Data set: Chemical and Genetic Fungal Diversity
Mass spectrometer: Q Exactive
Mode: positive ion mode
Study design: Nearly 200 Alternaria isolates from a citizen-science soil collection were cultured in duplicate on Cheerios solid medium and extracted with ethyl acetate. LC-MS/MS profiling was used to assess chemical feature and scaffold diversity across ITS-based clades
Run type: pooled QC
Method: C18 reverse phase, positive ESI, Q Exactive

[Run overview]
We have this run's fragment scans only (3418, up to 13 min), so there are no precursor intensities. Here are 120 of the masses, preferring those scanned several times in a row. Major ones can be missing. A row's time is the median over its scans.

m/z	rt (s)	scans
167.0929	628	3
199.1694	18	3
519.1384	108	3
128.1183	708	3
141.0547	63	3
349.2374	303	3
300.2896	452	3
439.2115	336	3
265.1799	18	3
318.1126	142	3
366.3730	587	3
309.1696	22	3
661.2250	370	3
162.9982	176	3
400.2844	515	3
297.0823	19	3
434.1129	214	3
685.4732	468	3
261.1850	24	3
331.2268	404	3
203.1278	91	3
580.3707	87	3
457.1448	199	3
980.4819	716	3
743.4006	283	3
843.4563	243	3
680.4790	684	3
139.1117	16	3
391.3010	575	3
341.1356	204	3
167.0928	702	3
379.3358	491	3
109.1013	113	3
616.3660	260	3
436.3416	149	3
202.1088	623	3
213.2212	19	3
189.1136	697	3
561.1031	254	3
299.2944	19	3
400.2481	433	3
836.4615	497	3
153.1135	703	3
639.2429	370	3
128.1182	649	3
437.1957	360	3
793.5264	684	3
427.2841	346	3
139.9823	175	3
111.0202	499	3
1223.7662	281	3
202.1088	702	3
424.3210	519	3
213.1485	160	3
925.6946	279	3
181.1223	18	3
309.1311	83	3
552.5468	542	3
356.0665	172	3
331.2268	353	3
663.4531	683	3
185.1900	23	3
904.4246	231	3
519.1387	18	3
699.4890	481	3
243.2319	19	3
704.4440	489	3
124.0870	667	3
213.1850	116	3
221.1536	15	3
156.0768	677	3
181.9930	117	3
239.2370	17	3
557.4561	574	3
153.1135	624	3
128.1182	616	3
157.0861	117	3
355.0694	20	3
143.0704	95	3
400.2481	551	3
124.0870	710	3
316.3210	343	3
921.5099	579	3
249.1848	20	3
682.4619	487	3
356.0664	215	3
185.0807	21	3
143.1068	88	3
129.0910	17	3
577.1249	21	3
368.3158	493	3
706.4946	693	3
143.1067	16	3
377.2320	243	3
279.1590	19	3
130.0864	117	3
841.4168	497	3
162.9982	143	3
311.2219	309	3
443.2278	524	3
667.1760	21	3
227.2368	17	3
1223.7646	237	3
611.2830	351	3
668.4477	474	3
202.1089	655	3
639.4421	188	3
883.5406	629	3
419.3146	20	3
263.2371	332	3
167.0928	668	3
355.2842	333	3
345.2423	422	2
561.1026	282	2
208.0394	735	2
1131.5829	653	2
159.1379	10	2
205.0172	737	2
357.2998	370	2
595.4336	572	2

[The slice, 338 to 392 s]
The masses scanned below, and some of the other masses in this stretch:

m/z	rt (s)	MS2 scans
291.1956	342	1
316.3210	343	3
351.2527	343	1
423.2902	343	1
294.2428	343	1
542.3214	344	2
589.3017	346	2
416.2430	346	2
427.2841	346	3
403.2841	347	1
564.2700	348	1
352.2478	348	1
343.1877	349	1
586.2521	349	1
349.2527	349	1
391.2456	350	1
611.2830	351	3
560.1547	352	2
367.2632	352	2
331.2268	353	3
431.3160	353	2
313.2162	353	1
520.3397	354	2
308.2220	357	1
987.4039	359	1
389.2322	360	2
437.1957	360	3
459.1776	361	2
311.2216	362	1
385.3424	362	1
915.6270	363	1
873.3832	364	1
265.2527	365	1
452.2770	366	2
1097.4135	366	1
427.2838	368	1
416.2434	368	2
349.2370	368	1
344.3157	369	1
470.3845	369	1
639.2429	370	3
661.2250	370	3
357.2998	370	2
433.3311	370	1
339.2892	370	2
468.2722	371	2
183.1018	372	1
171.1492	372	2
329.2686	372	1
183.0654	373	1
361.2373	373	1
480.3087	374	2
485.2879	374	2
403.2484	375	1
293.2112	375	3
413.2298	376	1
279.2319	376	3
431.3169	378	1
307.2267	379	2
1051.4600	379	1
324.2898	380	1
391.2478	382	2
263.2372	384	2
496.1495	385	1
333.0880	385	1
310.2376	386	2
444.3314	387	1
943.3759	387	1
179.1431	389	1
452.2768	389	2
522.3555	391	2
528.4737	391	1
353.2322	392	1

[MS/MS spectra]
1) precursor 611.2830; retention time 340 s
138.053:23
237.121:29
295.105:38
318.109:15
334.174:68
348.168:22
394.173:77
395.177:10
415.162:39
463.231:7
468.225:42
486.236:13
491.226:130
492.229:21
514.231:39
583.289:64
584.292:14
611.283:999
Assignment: Best ion formula, uncertain: C33H40N4NaO6+.
Peaks: 138.053 = C5H9NNaO2+; 237.121 = C10H18N2NaO3+; 295.105 = C15H16N2NaO3+; 334.174 = C15H25N3NaO4+; 348.168 = C19H23N3NaO2+; 394.173 = C20H25N3NaO4+; 463.231 = C24H32N4NaO4+; 468.225 = C27H31N3NaO3+; 486.236 = C27H33N3NaO4+; 491.226 = C25H32N4NaO5+; 514.231 = C28H33N3NaO5+; 583.289 = C32H40N4NaO5+; 611.283 = C33H40N4NaO6+ (precursor)
Candidates for C33H40N4O6 [M+Na]+, with the chance of each: CC(C)C1NC(=O)C2CCCN2C(=O)C(Cc2ccccc2)NC(=O)C(Cc2ccccc2)OC(=O)C2CCCN2C1=O (in silico) 13%; none of these 87%

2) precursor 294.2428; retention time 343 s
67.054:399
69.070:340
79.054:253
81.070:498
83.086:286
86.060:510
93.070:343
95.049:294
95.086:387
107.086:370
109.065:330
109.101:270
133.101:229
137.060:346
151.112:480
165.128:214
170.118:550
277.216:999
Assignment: The ion is C18H32NO2+.
Peaks: 67.054 = C5H7+; 69.070 = C5H9+; 79.054 = C6H7+; 81.070 = C6H9+; 83.086 = C6H11+; 93.070 = C7H9+; 95.049 = C6H7O+; 95.086 = C7H11+; 107.086 = C8H11+; 109.065 = C7H9O+; 109.101 = C8H13+; 133.101 = C10H13+; 137.060 = C8H9O2+; 151.112 = C10H15O+; 165.128 = C11H17O+; 170.118 = C9H16NO2+; 277.216 = C18H29O2+

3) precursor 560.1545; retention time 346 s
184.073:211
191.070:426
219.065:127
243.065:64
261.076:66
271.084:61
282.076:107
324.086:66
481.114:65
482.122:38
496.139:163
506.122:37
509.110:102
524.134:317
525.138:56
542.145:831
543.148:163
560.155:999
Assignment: [M+H]+ of C30H25NO10; a weak lead is COc1cc(O)c2c(c1)C1=CC3=Nc4cc(C)c(-c5cc(OC)cc(O)c5C(=O)O)cc4OC3(O)CC1(C)OC2=O or something close to it. Class: Benzoxazines.
Peaks: 191.070 = C11H11O3+; 219.065 = C12H11O4+; 243.065 = C14H11O4+; 261.076 = C14H13O5+; 282.076 = C16H12NO4+; 324.086 = C18H14NO5+; 481.114 = C25H21O10+; 482.122 = C28H20NO7+; 496.139 = C29H22NO7+; 506.122 = C30H20NO7+; 509.110 = C29H19NO8+•; 524.134 = C30H22NO8+; 542.145 = C30H24NO9+; 560.155 = C30H26NO10+ (precursor)
Candidates for C30H25NO10 [M+H]+, with the chance of each: COc1cc(O)c2c(c1)C1=CC3=Nc4cc(C)c(-c5cc(OC)cc(O)c5C(=O)O)cc4OC3(O)CC1(C)OC2=O 41%; none of these 59%

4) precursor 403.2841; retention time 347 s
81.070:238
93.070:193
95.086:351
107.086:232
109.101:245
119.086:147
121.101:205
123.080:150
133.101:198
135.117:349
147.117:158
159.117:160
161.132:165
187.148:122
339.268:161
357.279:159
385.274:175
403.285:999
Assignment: Level 3: related to the [M+H-H2O]+ ion of Asiatic Acid, CC1CCC2(C(=O)O)CCC3(C)C(=CCC4C5(C)CC(O)C(O)C(C)(CO)C5CCC43C)C2C1C, with -C5H8 (-68.0626 Da). Ion formula C25H39O4+. The scaffold is a hypothesis.
Peaks: 81.070 = C6H9+; 93.070 = C7H9+; 95.086 = C7H11+; 107.086 = C8H11+; 109.101 = C8H13+; 119.086 = C9H11+; 123.080 = C8H11O+; 133.101 = C10H13+; 135.117 = C10H15+; 147.117 = C11H15+; 159.117 = C12H15+; 161.132 = C12H17+; 187.148 = C14H19+; 339.268 = C24H35O+; 357.279 = C24H37O2+; 385.274 = C25H37O3+; 403.285 = C25H39O4+ (precursor)

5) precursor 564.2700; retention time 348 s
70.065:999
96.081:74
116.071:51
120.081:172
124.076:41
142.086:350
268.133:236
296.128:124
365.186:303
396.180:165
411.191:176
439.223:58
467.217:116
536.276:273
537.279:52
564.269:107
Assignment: Ion C31H38N3O7+, likely [M+H]+ of C31H37N3O7; structure open. Class: Peptidomimetics.
Peaks: 70.065 = C4H8N+; 96.081 = C6H10N+; 116.071 = C5H10NO2+; 120.081 = C8H10N+; 124.076 = C7H10NO+; 142.086 = C7H12NO2+; 268.133 = C17H18NO2+; 296.128 = C18H18NO3+; 365.186 = C22H25N2O3+; 396.180 = C23H26NO5+; 411.191 = C23H27N2O5+; 439.223 = C25H31N2O5+; 467.217 = C26H31N2O6+; 536.276 = C30H38N3O6+; 564.269 = C31H38N3O7+ (precursor)
Candidates for C31H37N3O7 [M+H]+, with the chance of each: CC1NC(=O)C(C(C)C)OC(=O)C(Cc2ccccc2)NC(=O)C(Cc2ccccc2)OC(=O)C2CCCN2C1=O (in silico) 18%; none of these 82%

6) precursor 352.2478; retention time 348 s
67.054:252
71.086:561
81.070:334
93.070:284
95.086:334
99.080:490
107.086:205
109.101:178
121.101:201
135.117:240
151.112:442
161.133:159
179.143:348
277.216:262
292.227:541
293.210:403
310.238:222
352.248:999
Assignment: The ion is C20H34NO4+.
Peaks: 67.054 = C5H7+; 71.086 = C5H11+; 81.070 = C6H9+; 93.070 = C7H9+; 95.086 = C7H11+; 99.080 = C6H11O+; 107.086 = C8H11+; 109.101 = C8H13+; 135.117 = C10H15+; 151.112 = C10H15O+; 161.133 = C12H17+; 179.143 = C12H19O+; 277.216 = C18H29O2+; 292.227 = C18H30NO2+; 310.238 = C18H32NO3+; 352.248 = C20H34NO4+ (precursor)

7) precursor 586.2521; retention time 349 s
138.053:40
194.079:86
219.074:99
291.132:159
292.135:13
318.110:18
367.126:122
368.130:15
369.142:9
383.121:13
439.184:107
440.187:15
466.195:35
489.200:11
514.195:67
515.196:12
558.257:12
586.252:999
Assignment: Appears at about the same time as scan 5, and the two masses fit one molecule, C31H37N3O7, as [M+H]+ there and [M+Na]+ here. The ion is then C31H37N3NaO7+.
Peaks: 138.053 = C5H9NNaO2+; 194.079 = C8H13NNaO3+; 219.074 = C9H12N2NaO3+; 291.132 = C13H20N2NaO4+; 318.110 = C18H17NNaO3+; 367.126 = C18H20N2NaO5+; 369.142 = C18H22N2NaO5+; 383.121 = C18H20N2NaO6+; 439.184 = C22H28N2NaO6+; 466.195 = C23H29N3NaO6+; 489.200 = C26H30N2NaO6+; 514.195 = C27H29N3NaO6+; 558.257 = C30H37N3NaO6+; 586.252 = C31H37N3NaO7+ (precursor)
Candidates for C31H37N3O7 [M+Na]+, with the chance of each: CC1NC(=O)C(C(C)C)OC(=O)C(Cc2ccccc2)NC(=O)C(Cc2ccccc2)OC(=O)C2CCCN2C1=O (in silico) 14%; none of these 86%

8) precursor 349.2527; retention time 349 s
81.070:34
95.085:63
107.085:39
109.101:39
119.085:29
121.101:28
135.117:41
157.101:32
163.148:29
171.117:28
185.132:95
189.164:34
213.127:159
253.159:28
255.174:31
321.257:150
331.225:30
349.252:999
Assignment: The ion is C25H33O+.
Peaks: 81.070 = C6H9+; 95.085 = C7H11+; 107.085 = C8H11+; 109.101 = C8H13+; 119.085 = C9H11+; 135.117 = C10H15+; 157.101 = C12H13+; 163.148 = C12H19+; 171.117 = C13H15+; 185.132 = C14H17+; 189.164 = C14H21+; 213.127 = C15H17O+; 253.159 = C18H21O+; 255.174 = C18H23O+; 321.257 = C24H33+; 349.252 = C25H33O+ (precursor)

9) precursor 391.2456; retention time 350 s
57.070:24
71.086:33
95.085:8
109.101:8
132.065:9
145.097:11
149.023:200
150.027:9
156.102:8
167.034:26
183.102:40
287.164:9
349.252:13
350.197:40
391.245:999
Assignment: Best ion formula, uncertain: C21H36NaO5+.
Peaks: 57.070 = C4H9+; 71.086 = C5H11+; 95.085 = C7H11+; 109.101 = C8H13+; 149.023 = C8H5O3+; 167.034 = C8H7O4+; 183.102 = C10H15O3+; 391.245 = C21H36NaO5+ (precursor)

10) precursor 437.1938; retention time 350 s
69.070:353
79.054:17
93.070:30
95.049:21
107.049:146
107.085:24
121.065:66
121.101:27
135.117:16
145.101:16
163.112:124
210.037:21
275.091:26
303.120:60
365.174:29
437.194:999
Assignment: Best ion formula, uncertain: C26H29O6+.
Peaks: 69.070 = C5H9+; 79.054 = C6H7+; 93.070 = C7H9+; 95.049 = C6H7O+; 107.049 = C7H7O+; 107.085 = C8H11+; 121.065 = C8H9O+; 135.117 = C10H15+; 145.101 = C11H13+; 163.112 = C11H15O+; 275.091 = C15H15O5+; 365.174 = C23H25O4+; 437.194 = C26H29O6+ (precursor)

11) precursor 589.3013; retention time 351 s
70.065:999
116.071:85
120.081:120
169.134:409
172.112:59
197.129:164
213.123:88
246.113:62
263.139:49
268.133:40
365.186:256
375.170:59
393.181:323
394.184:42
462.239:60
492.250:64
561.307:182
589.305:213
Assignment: Ion C33H41N4O6+, likely [M+H]+ of C33H40N4O6; structure open. Class: Peptidomimetics.
Peaks: 70.065 = C4H8N+; 116.071 = C5H10NO2+; 120.081 = C8H10N+; 169.134 = C9H17N2O+; 172.112 = C12H14N+; 197.129 = C10H17N2O2+; 213.123 = C10H17N2O3+; 246.113 = C14H16NO3+; 263.139 = C14H19N2O3+; 268.133 = C17H18NO2+; 365.186 = C22H25N2O3+; 375.170 = C23H23N2O3+; 393.181 = C23H25N2O4+; 462.239 = C27H32N3O4+; 492.250 = C28H34N3O5+; 561.307 = C32H41N4O5+; 589.305 = C33H41N4O6+ (precursor)
Candidates for C33H40N4O6 [M+H]+, with the chance of each: CC(C)C1NC(=O)C2CCCN2C(=O)C(Cc2ccccc2)NC(=O)C(Cc2ccccc2)OC(=O)C2CCCN2C1=O (in silico) 21%; none of these 79%

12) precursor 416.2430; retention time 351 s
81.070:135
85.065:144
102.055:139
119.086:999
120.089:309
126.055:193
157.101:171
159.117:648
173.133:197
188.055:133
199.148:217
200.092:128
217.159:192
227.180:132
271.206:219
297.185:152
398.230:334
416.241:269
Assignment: Ion C24H34NO5+, likely [M+H]+ of C24H33NO5; structure open.
Peaks: 81.070 = C6H9+; 85.065 = C5H9O+; 102.055 = C4H8NO2+; 119.086 = C9H11+; 126.055 = C6H8NO2+; 157.101 = C12H13+; 159.117 = C12H15+; 173.133 = C13H17+; 188.055 = C7H10NO5+; 199.148 = C15H19+; 200.092 = C9H14NO4+; 217.159 = C15H21O+; 227.180 = C17H23+; 271.206 = C19H27O+; 297.185 = C20H25O2+; 416.241 = C24H34NO5+ (precursor)

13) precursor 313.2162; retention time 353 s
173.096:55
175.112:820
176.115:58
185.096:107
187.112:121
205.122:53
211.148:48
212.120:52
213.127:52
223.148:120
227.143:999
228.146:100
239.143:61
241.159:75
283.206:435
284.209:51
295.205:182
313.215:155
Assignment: The ion is C21H29O2+.
Peaks: 173.096 = C12H13O+; 175.112 = C12H15O+; 185.096 = C13H13O+; 187.112 = C13H15O+; 205.122 = C13H17O2+; 211.148 = C16H19+; 213.127 = C15H17O+; 223.148 = C17H19+; 227.143 = C16H19O+; 239.143 = C17H19O+; 241.159 = C17H21O+; 283.206 = C20H27O+; 295.205 = C21H27O+; 313.215 = C21H29O2+ (precursor)

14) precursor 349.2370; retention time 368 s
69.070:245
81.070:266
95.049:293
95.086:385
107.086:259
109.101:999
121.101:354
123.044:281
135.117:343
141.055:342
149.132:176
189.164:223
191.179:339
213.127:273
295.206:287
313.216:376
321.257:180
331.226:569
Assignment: The ion is C21H33O4+. Class: Prenol lipids.
Peaks: 69.070 = C5H9+; 81.070 = C6H9+; 95.049 = C6H7O+; 95.086 = C7H11+; 107.086 = C8H11+; 109.101 = C8H13+; 123.044 = C7H7O2+; 135.117 = C10H15+; 141.055 = C7H9O3+; 149.132 = C11H17+; 189.164 = C14H21+; 191.179 = C14H23+; 295.206 = C21H27O+; 313.216 = C21H29O2+; 331.226 = C21H31O3+

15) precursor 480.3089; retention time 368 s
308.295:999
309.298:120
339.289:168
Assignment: [M+H]+ of LPE 18:1, C23H46NO7P.
Peaks: 308.295 = C20H38NO+; 339.289 = C21H39O3+

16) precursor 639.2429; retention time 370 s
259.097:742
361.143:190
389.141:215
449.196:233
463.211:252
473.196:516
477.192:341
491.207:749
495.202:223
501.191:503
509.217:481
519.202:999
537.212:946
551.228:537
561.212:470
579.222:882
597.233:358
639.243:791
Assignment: [M+H]+ of C34H38O12; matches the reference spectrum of CC(=O)OC1(C)C(=O)C2=COC3(C=C2C(=C2C(=O)C(C)(OC(C)=O)C(=O)C4=COC5(CCCC(C)O5)CC42)C1=O)CCCC(C)O3.
Peaks: 259.097 = C15H15O4+; 361.143 = C23H21O4+; 449.196 = C27H29O6+; 463.211 = C28H31O6+; 473.196 = C29H29O6+; 477.192 = C28H29O7+; 491.207 = C29H31O7+; 495.202 = C28H31O8+; 501.191 = C30H29O7+; 509.217 = C29H33O8+; 519.202 = C30H31O8+; 537.212 = C30H33O9+; 551.228 = C31H35O9+; 561.212 = C32H33O9+; 579.222 = C32H35O10+; 597.233 = C32H37O11+; 639.243 = C34H39O12+ (precursor)

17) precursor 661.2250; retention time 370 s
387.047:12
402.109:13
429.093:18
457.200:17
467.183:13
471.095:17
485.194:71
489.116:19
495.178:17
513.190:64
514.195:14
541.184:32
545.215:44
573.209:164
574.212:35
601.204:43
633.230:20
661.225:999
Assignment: Appears at about the same time as scan 16, and together they fit one molecule, C34H38O12, as [M+H]+ there and [M+Na]+ here. C34H38O12, [M+Na]+, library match (level 2). SMILES CC(=O)OC1(C)C(=O)C2=COC3(C=C2C(=C2C(=O)C(C)(OC(C)=O)C(=O)C4=COC5(CCCC(C)O5)CC42)C1=O)CCCC(C)O3.
Peaks: 387.047 = C20H12NaO7+; 429.093 = C23H18NaO7+; 467.183 = C28H28NaO5+; 485.194 = C28H30NaO6+; 489.116 = C25H22NaO9+; 495.178 = C29H28NaO6+; 541.184 = C30H30NaO8+; 545.215 = C30H34NaO8+; 573.209 = C31H34NaO9+; 601.204 = C32H34NaO10+; 633.230 = C33H38NaO11+; 661.225 = C34H38NaO12+ (precursor)

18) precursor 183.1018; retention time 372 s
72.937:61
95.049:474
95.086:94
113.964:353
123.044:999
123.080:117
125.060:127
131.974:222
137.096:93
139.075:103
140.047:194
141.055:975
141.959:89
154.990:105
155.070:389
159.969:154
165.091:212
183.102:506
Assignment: The ion is C10H15O3+. Possibly formed in the source.
Peaks: 95.049 = C6H7O+; 95.086 = C7H11+; 123.044 = C7H7O2+; 123.080 = C8H11O+; 125.060 = C7H9O2+; 137.096 = C9H13O+; 139.075 = C8H11O2+; 140.047 = C7H8O3+•; 141.055 = C7H9O3+; 155.070 = C8H11O3+; 165.091 = C10H13O2+; 183.102 = C10H15O3+ (precursor)

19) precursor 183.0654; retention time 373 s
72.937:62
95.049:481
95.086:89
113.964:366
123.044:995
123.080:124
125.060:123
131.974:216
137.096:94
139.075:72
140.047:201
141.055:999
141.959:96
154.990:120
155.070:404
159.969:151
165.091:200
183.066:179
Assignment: The ion is C9H11O4+.
Peaks: 95.049 = C6H7O+; 95.086 = C7H11+; 123.044 = C7H7O2+; 125.060 = C7H9O2+; 139.075 = C8H11O2+; 140.047 = C7H8O3+•; 141.055 = C7H9O3+; 155.070 = C8H11O3+; 183.066 = C9H11O4+ (precursor)

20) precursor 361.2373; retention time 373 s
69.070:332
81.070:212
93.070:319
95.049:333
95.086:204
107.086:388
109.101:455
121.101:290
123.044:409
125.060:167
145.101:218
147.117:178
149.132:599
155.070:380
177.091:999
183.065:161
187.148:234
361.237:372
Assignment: The ion is C22H33O4+.
Peaks: 69.070 = C5H9+; 81.070 = C6H9+; 93.070 = C7H9+; 95.049 = C6H7O+; 95.086 = C7H11+; 107.086 = C8H11+; 109.101 = C8H13+; 123.044 = C7H7O2+; 125.060 = C7H9O2+; 145.101 = C11H13+; 147.117 = C11H15+; 149.132 = C11H17+; 155.070 = C8H11O3+; 177.091 = C11H13O2+; 183.065 = C9H11O4+; 187.148 = C14H19+; 361.237 = C22H33O4+ (precursor)

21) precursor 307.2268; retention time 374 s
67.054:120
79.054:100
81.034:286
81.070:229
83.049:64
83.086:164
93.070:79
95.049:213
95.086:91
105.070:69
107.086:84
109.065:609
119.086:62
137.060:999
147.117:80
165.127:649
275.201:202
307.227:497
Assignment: The ion is C19H31O3+.
Peaks: 67.054 = C5H7+; 79.054 = C6H7+; 81.034 = C5H5O+; 81.070 = C6H9+; 83.049 = C5H7O+; 83.086 = C6H11+; 93.070 = C7H9+; 95.049 = C6H7O+; 95.086 = C7H11+; 105.070 = C8H9+; 107.086 = C8H11+; 109.065 = C7H9O+; 119.086 = C9H11+; 137.060 = C8H9O2+; 147.117 = C11H15+; 165.127 = C11H17O+; 275.201 = C18H27O2+; 307.227 = C19H31O3+ (precursor)

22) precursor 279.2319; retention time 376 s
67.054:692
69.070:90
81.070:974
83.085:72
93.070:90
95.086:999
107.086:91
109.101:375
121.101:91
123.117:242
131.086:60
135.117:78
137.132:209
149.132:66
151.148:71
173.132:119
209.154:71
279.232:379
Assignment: The ion is C18H31O2+. Class: Fatty Acyls.
Peaks: 67.054 = C5H7+; 69.070 = C5H9+; 81.070 = C6H9+; 83.085 = C6H11+; 93.070 = C7H9+; 95.086 = C7H11+; 107.086 = C8H11+; 109.101 = C8H13+; 123.117 = C9H15+; 131.086 = C10H11+; 135.117 = C10H15+; 137.132 = C10H17+; 149.132 = C11H17+; 151.148 = C11H19+; 209.154 = C13H21O2+; 279.232 = C18H31O2+ (precursor)

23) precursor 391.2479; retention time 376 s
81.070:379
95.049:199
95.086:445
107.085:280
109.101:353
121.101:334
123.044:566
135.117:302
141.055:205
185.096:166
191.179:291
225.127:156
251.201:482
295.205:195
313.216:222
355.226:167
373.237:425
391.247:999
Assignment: The ion is C23H35O5+. Class: Prenol lipids.
Peaks: 81.070 = C6H9+; 95.049 = C6H7O+; 95.086 = C7H11+; 107.085 = C8H11+; 109.101 = C8H13+; 123.044 = C7H7O2+; 135.117 = C10H15+; 141.055 = C7H9O3+; 185.096 = C13H13O+; 191.179 = C14H23+; 251.201 = C16H27O2+; 295.205 = C21H27O+; 313.216 = C21H29O2+; 355.226 = C23H31O3+; 373.237 = C23H33O4+; 391.247 = C23H35O5+ (precursor)

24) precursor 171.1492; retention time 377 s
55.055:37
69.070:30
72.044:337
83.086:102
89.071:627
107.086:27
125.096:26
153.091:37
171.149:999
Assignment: Ion C9H19N2O+, likely [M+H]+ of C9H18N2O; structure open.
Peaks: 55.055 = C4H7+; 69.070 = C5H9+; 72.044 = C3H6NO+; 83.086 = C6H11+; 89.071 = C3H9N2O+; 107.086 = C8H11+; 125.096 = C8H13O+; 171.149 = C9H19N2O+ (precursor)
Candidates for C9H18N2O [M+H]+, with the chance of each: 3-Cyclohexyl-1,1-dimethylurea, CN(C)C(=O)NC1CCCCC1 14%; none of these 86%

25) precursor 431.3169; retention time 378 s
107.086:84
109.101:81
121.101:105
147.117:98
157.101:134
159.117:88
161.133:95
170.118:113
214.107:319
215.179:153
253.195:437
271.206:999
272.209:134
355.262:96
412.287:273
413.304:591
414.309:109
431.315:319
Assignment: Ion C27H43O4+, likely [M+H]+ of C27H42O4; structure open. Class: Steroids and steroid derivatives.
Peaks: 107.086 = C8H11+; 109.101 = C8H13+; 147.117 = C11H15+; 157.101 = C12H13+; 159.117 = C12H15+; 161.133 = C12H17+; 215.179 = C16H23+; 253.195 = C19H25+; 271.206 = C19H27O+; 355.262 = C24H35O2+; 413.304 = C27H41O3+; 431.315 = C27H43O4+ (precursor)

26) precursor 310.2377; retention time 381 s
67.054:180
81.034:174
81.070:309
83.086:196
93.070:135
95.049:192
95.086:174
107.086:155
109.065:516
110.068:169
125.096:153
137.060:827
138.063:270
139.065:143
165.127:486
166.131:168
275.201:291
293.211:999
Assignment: The ion is C18H32NO3+.
Peaks: 67.054 = C5H7+; 81.034 = C5H5O+; 81.070 = C6H9+; 83.086 = C6H11+; 93.070 = C7H9+; 95.049 = C6H7O+; 95.086 = C7H11+; 107.086 = C8H11+; 109.065 = C7H9O+; 125.096 = C8H13O+; 137.060 = C8H9O2+; 165.127 = C11H17O+; 275.201 = C18H27O2+; 293.211 = C18H29O3+

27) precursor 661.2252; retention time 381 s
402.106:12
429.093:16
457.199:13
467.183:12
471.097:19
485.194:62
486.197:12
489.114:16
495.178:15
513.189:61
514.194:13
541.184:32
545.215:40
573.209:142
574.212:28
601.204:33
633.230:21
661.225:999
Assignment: Comes out with scan 16, and the two masses fit one molecule, C34H38O12, as [M+H]+ there and [M+Na]+ here. Level 2: C34H38O12 | [M+Na]+ | CC(=O)OC1(C)C(=O)C2=COC3(C=C2C(=C2C(=O)C(C)(OC(C)=O)C(=O)C4=COC5(CCCC(C)O5)CC42)C1=O)CCCC(C)O3.
Peaks: 457.199 = C27H30NaO5+; 467.183 = C28H28NaO5+; 485.194 = C28H30NaO6+; 489.114 = C25H22NaO9+; 495.178 = C29H28NaO6+; 541.184 = C30H30NaO8+; 545.215 = C30H34NaO8+; 573.209 = C31H34NaO9+; 601.204 = C32H34NaO10+; 633.230 = C33H38NaO11+; 661.225 = C34H38NaO12+ (precursor)

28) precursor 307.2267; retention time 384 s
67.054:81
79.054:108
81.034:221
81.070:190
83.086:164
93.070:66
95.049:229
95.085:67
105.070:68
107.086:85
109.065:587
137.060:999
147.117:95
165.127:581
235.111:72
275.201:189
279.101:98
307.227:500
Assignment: The ion is C19H31O3+.
Peaks: 67.054 = C5H7+; 79.054 = C6H7+; 81.034 = C5H5O+; 81.070 = C6H9+; 83.086 = C6H11+; 93.070 = C7H9+; 95.049 = C6H7O+; 95.085 = C7H11+; 105.070 = C8H9+; 107.086 = C8H11+; 109.065 = C7H9O+; 137.060 = C8H9O2+; 147.117 = C11H15+; 165.127 = C11H17O+; 275.201 = C18H27O2+; 307.227 = C19H31O3+ (precursor)

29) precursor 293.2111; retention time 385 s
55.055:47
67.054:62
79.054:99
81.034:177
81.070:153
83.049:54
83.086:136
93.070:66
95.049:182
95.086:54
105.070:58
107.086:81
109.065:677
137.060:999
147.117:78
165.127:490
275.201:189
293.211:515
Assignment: The ion is C18H29O3+.
Peaks: 55.055 = C4H7+; 67.054 = C5H7+; 79.054 = C6H7+; 81.034 = C5H5O+; 81.070 = C6H9+; 83.049 = C5H7O+; 83.086 = C6H11+; 93.070 = C7H9+; 95.049 = C6H7O+; 95.086 = C7H11+; 105.070 = C8H9+; 107.086 = C8H11+; 109.065 = C7H9O+; 137.060 = C8H9O2+; 147.117 = C11H15+; 165.127 = C11H17O+; 275.201 = C18H27O2+; 293.211 = C18H29O3+ (precursor)

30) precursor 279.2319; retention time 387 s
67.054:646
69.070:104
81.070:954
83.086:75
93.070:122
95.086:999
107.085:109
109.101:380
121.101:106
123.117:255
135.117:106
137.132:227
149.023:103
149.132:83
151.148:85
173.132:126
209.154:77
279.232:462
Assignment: The ion is C18H31O2+. Class: Fatty Acyls.
Peaks: 67.054 = C5H7+; 69.070 = C5H9+; 81.070 = C6H9+; 83.086 = C6H11+; 93.070 = C7H9+; 95.086 = C7H11+; 107.085 = C8H11+; 109.101 = C8H13+; 123.117 = C9H15+; 135.117 = C10H15+; 137.132 = C10H17+; 149.132 = C11H17+; 151.148 = C11H19+; 209.154 = C13H21O2+; 279.232 = C18H31O2+ (precursor)

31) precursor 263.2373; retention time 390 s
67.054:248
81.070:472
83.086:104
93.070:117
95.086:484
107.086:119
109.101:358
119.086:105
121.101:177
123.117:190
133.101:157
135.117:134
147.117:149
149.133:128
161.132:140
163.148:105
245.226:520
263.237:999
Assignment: The ion is C18H31O+. Class: Fatty Acyls.
Peaks: 67.054 = C5H7+; 81.070 = C6H9+; 83.086 = C6H11+; 93.070 = C7H9+; 95.086 = C7H11+; 107.086 = C8H11+; 109.101 = C8H13+; 119.086 = C9H11+; 123.117 = C9H15+; 133.101 = C10H13+; 135.117 = C10H15+; 147.117 = C11H15+; 149.133 = C11H17+; 161.132 = C12H17+; 163.148 = C12H19+; 245.226 = C18H29+; 263.237 = C18H31O+ (precursor)

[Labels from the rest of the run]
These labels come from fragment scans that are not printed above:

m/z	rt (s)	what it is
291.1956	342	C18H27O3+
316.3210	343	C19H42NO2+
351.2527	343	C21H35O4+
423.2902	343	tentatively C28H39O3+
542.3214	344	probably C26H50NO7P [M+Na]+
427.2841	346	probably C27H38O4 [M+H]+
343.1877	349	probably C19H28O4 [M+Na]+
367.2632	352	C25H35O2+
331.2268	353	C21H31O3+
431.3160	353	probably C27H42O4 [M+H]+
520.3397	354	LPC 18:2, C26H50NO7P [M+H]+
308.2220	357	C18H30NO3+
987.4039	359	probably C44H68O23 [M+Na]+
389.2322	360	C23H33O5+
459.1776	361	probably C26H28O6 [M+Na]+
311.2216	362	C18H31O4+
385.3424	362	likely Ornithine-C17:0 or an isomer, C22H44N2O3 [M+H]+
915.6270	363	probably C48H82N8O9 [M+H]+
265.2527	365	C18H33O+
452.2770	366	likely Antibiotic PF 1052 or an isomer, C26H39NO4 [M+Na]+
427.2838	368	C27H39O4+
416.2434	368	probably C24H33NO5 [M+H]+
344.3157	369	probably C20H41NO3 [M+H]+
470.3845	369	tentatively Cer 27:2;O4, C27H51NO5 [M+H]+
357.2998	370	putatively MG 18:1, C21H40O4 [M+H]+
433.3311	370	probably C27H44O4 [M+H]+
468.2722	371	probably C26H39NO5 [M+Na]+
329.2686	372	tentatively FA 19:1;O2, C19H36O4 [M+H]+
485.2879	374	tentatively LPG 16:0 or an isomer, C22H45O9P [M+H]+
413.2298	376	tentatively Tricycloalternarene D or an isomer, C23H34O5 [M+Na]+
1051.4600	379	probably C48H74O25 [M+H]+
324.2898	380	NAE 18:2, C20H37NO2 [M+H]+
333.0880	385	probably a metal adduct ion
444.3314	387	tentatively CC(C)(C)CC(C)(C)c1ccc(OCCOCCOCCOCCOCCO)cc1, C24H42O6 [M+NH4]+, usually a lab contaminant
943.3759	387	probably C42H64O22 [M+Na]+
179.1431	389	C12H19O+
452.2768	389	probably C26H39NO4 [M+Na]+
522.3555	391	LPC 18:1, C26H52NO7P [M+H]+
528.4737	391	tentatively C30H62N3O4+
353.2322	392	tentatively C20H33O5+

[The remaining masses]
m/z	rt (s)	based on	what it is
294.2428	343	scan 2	C18H32NO2+
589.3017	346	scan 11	probably C33H40N4O6 [M+H]+
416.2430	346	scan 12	probably C24H33NO5 [M+H]+
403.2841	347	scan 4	C25H39O4+
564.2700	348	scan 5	probably C31H37N3O7 [M+H]+
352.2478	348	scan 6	C20H34NO4+
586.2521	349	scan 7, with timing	probably [M+Na]+ of the molecule that gives 564.2700 (C31H37N3O7)
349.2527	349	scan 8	C25H33O+
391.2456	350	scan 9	tentatively C21H36NaO5+
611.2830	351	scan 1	tentatively C33H40N4NaO6+
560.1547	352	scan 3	tentatively COc1cc(O)c2c(c1)C1=CC3=Nc4cc(C)c(-c5cc(OC)cc(O)c5C(=O)O)cc4OC3(O)CC1(C)OC2=O or an isomer, C30H25NO10 [M+H]+
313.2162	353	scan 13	C21H29O2+
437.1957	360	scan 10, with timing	probably [M+H]+ of the molecule that gives 459.1776 (C26H28O6)
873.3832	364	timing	probably [2M+H]+ of the molecule that gives 459.1776 (C26H28O6)
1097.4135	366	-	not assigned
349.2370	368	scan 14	C21H33O4+
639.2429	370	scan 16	putatively CC(=O)OC1(C)C(=O)C2=COC3(C=C2C(=C2C(=O)C(C)(OC(C)=O)C(=O)C4=COC5(CCCC(C)O5)CC42)C1=O)CCCC(C)O3, C34H38O12 [M+H]+
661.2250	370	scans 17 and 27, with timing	probably [M+Na]+ of the molecule that gives 639.2429 (C34H38O12)
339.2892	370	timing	probably [M+H-H2O]+ of the molecule that gives 357.2998 (putatively MG 18:1)
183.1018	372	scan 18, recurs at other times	C10H15O3+ (perhaps background, or a peak's tail)
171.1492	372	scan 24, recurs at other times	probably C9H18N2O [M+H]+ (perhaps background, or a peak's tail)
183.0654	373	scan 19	C9H11O4+
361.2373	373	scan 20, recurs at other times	C22H33O4+ (perhaps background, or a peak's tail)
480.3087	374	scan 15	LPE 18:1, C23H46NO7P [M+H]+
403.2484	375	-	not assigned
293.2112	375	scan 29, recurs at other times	C18H29O3+ (perhaps background, or a peak's tail)
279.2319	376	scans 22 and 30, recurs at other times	C18H31O2+ (perhaps background, or a peak's tail)
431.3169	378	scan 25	probably C27H42O4 [M+H]+
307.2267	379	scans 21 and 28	C19H31O3+
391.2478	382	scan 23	C23H35O5+
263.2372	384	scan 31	C18H31O+
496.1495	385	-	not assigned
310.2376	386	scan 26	C18H32NO3+

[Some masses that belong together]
- At 348 s, 2 masses probably come from one molecule, C31H37N3O7: 564.2700 [M+H]+ and 586.2521 [M+Na]+.
- At 361 s, 3 masses probably come from one molecule, C26H28O6: 459.1776 [M+Na]+, 437.1957 [M+H]+ and 873.3832 [2M+H]+.
- At 370 s, 2 masses probably come from one molecule, putatively CC(=O)OC1(C)C(=O)C2=COC3(C=C2C(=C2C(=O)C(C)(OC(C)=O)C(=O)C4=COC5(CCCC(C)O5)CC42)C1=O)CCCC(C)O3 (C34H38O12): 639.2429 [M+H]+ and 661.2250 [M+Na]+.
- At 370 s, 2 masses probably come from one molecule, putatively MG 18:1 (C21H40O4): 357.2998 [M+H]+ and 339.2892 [M+H-H2O]+.